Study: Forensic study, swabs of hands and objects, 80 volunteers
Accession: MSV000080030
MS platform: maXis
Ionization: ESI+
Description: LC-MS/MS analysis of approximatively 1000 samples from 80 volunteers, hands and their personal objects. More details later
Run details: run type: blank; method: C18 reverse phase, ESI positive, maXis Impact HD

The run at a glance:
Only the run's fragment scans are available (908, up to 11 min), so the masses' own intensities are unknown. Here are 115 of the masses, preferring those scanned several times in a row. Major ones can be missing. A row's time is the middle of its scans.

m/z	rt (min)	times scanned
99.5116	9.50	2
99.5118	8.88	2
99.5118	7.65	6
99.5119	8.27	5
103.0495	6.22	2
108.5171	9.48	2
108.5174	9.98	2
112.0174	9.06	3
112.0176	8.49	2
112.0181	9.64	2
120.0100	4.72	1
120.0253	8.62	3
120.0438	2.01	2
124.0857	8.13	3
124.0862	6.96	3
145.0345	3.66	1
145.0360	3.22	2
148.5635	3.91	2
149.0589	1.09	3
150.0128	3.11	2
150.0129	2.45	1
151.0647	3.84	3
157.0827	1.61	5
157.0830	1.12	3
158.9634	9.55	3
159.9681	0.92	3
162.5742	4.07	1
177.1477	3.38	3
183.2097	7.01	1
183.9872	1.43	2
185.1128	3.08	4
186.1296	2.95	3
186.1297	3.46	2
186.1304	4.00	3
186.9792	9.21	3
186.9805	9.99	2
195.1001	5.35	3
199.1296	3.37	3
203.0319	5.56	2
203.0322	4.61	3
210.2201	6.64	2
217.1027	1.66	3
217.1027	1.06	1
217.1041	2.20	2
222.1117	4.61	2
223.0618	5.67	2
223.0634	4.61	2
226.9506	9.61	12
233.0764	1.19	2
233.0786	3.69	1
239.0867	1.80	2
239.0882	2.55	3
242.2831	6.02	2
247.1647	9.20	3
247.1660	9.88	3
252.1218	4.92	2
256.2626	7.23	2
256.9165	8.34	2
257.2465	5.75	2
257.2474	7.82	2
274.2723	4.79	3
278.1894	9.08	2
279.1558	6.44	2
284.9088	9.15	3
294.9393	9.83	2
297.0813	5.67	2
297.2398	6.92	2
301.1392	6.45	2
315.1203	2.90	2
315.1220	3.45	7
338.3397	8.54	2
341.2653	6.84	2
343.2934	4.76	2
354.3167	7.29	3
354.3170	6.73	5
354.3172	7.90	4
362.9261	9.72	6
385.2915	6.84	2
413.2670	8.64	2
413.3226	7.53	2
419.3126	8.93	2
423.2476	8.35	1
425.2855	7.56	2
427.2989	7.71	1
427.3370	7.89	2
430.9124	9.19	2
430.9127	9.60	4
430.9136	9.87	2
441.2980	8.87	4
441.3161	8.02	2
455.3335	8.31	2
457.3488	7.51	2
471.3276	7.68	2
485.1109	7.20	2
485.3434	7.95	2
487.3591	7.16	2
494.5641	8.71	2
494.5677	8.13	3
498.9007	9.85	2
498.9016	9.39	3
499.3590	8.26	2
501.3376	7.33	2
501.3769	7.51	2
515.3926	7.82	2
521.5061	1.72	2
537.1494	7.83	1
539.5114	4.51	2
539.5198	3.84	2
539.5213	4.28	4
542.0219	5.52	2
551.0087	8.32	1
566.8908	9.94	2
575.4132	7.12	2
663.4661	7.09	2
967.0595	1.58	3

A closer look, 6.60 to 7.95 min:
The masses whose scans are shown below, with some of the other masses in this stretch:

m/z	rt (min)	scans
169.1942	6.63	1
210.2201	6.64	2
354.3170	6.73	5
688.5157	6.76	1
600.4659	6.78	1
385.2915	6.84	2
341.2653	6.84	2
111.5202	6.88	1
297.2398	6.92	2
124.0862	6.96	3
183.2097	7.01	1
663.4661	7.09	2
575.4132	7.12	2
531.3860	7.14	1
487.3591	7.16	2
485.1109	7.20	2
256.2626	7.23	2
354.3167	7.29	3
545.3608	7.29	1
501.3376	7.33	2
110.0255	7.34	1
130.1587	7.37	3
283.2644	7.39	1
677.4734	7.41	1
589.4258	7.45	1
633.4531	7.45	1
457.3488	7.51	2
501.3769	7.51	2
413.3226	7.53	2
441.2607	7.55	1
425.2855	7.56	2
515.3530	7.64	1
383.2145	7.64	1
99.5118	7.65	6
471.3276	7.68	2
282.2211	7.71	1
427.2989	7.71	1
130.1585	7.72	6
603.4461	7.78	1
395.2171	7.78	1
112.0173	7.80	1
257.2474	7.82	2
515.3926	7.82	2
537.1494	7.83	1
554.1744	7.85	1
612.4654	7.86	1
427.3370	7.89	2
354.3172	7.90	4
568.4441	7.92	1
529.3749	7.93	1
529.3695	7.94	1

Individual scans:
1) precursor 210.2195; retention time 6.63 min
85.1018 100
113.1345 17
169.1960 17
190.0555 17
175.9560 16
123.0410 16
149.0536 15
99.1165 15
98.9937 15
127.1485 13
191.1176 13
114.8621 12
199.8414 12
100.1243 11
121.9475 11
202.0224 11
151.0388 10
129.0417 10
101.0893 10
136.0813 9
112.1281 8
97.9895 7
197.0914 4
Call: Ion formula probably C14H28N+. This scan alone may not settle the call.

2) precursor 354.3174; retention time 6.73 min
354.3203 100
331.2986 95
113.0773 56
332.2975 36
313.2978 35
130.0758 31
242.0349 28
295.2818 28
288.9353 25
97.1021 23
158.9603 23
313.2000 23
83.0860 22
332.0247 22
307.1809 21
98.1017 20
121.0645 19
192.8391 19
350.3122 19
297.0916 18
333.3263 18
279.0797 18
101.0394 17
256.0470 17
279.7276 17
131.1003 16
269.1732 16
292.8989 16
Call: Unassigned.

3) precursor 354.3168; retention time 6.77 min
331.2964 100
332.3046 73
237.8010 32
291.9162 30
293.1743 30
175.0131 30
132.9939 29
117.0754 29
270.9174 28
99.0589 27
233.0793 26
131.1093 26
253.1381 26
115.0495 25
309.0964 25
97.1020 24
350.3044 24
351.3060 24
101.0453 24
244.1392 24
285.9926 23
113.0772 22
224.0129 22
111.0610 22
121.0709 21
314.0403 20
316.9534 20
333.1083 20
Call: No confident match or formula.

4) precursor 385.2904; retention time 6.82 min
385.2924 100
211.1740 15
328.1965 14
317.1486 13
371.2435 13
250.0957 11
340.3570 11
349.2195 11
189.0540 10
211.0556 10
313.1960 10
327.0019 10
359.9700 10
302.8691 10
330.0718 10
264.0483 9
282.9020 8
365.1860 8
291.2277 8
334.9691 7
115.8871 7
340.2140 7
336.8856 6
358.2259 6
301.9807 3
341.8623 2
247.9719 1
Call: The ion is C20H42NaO5+. This ion alone may not settle the call.

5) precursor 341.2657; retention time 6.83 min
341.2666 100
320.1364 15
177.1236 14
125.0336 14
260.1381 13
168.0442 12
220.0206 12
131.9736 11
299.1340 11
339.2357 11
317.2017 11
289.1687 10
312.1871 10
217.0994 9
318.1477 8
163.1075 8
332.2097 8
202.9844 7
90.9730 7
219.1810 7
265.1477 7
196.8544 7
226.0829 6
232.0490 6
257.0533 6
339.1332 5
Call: The ion is C18H38NaO4+. This ion alone may not settle the call.

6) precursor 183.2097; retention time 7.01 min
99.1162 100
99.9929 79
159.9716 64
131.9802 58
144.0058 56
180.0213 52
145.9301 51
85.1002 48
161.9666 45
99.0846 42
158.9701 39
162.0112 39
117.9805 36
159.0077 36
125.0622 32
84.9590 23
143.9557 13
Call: No annotation.

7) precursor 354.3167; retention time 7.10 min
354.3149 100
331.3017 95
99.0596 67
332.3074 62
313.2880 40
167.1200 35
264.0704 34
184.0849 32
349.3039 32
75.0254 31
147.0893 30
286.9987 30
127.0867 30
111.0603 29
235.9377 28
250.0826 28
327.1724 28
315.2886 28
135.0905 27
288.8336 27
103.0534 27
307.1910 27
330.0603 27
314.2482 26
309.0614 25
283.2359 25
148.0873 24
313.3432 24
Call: Unknown.

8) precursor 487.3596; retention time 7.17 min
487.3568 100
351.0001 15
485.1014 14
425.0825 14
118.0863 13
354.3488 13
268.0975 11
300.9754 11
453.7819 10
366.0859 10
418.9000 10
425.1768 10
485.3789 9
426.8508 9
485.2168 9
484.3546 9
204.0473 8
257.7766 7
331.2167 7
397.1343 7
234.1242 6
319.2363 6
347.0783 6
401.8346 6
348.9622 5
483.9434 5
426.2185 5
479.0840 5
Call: Ion formula probably C25H52NaO7+. This ion alone may not settle the call.

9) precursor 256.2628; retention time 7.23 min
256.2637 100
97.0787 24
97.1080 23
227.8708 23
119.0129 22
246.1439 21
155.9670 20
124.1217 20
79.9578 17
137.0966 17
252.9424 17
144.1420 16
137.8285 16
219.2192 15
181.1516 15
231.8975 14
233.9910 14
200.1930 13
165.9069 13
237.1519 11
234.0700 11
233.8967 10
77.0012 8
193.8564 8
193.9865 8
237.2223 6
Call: Ion formula probably C16H34NO+. This scan alone may not settle the call. Much of the strong signal is not assigned to this ion.

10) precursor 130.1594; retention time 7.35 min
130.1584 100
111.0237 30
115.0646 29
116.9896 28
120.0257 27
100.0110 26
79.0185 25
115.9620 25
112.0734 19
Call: Ion formula probably C8H20N+. This scan alone may not settle the call. Much of the strong signal is not assigned to this ion.

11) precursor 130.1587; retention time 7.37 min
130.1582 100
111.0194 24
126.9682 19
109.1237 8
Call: Ion formula probably C8H20N+.

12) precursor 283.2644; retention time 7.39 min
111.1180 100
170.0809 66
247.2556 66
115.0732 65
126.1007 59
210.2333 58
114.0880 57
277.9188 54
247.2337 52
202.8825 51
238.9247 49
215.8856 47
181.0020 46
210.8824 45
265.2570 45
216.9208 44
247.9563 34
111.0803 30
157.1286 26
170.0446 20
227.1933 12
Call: Ion formula probably C18H35O2+. This scan alone may not settle the call. Much of the strong signal is not assigned to this ion.

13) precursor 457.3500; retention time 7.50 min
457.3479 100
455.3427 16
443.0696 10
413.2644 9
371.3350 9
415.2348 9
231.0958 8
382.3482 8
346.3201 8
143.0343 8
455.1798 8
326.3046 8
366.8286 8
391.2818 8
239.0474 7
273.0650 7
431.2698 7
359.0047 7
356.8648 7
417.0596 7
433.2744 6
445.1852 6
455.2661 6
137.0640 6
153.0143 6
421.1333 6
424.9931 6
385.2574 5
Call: Ion formula probably C24H50NaO6+. This ion alone may not settle the call.

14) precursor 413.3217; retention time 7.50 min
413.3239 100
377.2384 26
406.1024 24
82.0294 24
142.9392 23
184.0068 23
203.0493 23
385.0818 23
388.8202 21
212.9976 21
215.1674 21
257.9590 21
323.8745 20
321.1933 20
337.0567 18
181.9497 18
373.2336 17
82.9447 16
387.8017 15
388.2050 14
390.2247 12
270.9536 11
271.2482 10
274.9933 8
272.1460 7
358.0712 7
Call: Ion formula probably C22H46NaO5+. This ion alone may not settle the call. Much of the strong signal is not assigned to this ion.

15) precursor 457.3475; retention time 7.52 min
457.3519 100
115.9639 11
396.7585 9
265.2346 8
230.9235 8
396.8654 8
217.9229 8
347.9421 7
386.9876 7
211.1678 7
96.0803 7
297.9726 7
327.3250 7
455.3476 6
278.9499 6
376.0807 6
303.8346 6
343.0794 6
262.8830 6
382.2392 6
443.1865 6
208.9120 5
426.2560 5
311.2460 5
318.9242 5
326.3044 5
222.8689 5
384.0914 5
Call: The ion is C24H50NaO6+. This ion alone may not settle the call.

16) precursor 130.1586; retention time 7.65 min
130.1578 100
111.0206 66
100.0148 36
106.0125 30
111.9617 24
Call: Ion formula probably C8H20N+. Much of the strong signal is not assigned to this ion.

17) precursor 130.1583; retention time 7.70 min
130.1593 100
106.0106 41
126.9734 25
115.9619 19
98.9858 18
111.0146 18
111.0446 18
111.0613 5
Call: Ion formula probably C8H20N+. Much of the strong signal is not assigned to this ion.

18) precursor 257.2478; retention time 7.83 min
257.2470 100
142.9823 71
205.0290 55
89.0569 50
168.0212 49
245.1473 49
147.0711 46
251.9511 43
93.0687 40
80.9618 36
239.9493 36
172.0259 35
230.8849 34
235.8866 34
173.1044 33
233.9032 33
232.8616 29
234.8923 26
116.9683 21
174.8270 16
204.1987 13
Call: Ion formula probably C16H33O2+. This scan alone may not settle the call. Much of the strong signal is not assigned to this ion.

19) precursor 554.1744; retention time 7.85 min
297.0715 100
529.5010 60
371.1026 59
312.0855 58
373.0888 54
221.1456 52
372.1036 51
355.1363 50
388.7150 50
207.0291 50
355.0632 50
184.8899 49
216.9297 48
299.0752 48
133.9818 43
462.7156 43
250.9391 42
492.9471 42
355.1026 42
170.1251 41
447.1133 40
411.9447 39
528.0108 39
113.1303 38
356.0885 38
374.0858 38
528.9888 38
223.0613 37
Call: Reads as siloxane background ion. This scan alone may not settle the call.

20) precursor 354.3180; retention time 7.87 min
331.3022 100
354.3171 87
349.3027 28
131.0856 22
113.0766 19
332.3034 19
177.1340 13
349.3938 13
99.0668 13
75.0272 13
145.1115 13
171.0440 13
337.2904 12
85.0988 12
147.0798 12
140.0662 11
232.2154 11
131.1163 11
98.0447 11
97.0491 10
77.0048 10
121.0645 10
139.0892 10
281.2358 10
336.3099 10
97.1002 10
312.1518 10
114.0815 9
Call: Neutral losses: NH3 to 337.2904.

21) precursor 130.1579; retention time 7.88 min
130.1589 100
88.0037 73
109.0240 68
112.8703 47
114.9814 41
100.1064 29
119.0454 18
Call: Ion formula probably C8H20N+. This scan alone may not settle the call. Much of the strong signal is not assigned to this ion.

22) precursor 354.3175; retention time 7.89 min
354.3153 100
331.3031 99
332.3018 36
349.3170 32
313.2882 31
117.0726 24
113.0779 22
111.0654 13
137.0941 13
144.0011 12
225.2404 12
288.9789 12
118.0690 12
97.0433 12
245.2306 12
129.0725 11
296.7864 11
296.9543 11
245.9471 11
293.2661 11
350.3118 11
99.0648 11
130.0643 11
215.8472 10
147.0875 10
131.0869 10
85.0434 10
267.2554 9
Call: Unassigned.

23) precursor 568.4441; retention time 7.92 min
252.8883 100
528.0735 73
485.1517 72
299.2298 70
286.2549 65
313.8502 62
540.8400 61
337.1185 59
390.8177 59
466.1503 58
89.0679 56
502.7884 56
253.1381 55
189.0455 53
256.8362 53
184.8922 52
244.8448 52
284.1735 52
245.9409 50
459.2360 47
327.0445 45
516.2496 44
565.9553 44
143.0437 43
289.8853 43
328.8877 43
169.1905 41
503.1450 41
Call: Not annotated.

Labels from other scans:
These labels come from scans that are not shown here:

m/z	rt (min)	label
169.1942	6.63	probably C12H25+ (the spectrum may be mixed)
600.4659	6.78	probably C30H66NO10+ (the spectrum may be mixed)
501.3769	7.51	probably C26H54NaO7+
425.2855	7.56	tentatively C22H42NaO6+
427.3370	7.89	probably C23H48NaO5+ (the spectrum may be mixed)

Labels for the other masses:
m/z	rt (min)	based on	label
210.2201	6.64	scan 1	tentatively C14H28N+
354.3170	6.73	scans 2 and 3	unknown
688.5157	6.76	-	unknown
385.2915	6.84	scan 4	probably C20H42NaO5+, in a PEG-type series, so probably a contaminant
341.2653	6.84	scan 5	probably C18H38NaO4+, in a PEG-type series, so probably a contaminant
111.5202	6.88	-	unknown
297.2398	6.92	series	probably a PEG-type polymer or detergent, in a series 44.026 Da apart in neutral mass
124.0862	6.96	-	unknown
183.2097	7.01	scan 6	unknown
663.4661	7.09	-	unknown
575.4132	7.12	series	probably a PEG-type polymer or detergent, in a series 44.026 Da apart in neutral mass
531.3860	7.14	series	probably a PEG-type polymer or detergent, in a series 44.026 Da apart in neutral mass
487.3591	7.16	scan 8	tentatively C25H52NaO7+, in a PEG-type series, so probably a contaminant
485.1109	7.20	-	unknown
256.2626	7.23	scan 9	tentatively C16H34NO+ (the spectrum may be mixed)
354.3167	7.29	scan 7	unknown
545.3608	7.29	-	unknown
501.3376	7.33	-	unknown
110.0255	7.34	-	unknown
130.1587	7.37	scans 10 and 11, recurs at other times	tentatively C8H20N+ (the spectrum may be mixed) (perhaps background, or a peak's tail)
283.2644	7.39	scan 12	tentatively C18H35O2+ (the spectrum may be mixed)
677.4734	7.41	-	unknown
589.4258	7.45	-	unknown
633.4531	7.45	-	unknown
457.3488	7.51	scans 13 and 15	tentatively C24H50NaO6+
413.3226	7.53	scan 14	tentatively C22H46NaO5+ (the spectrum may be mixed)
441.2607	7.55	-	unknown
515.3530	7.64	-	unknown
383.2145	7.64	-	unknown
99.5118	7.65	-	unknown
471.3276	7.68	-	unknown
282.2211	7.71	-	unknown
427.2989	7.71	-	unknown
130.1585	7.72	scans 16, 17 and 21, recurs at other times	tentatively C8H20N+ (the spectrum may be mixed) (perhaps background, or a peak's tail)
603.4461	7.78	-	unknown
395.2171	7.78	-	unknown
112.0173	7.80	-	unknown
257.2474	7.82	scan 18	tentatively C16H33O2+ (the spectrum may be mixed)
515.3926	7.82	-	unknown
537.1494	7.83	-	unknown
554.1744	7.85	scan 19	probably a siloxane background ion
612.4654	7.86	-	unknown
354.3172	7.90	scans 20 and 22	unknown
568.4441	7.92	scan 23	unknown
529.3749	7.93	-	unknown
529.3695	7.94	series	probably a PEG-type polymer or detergent, in a series 44.026 Da apart in neutral mass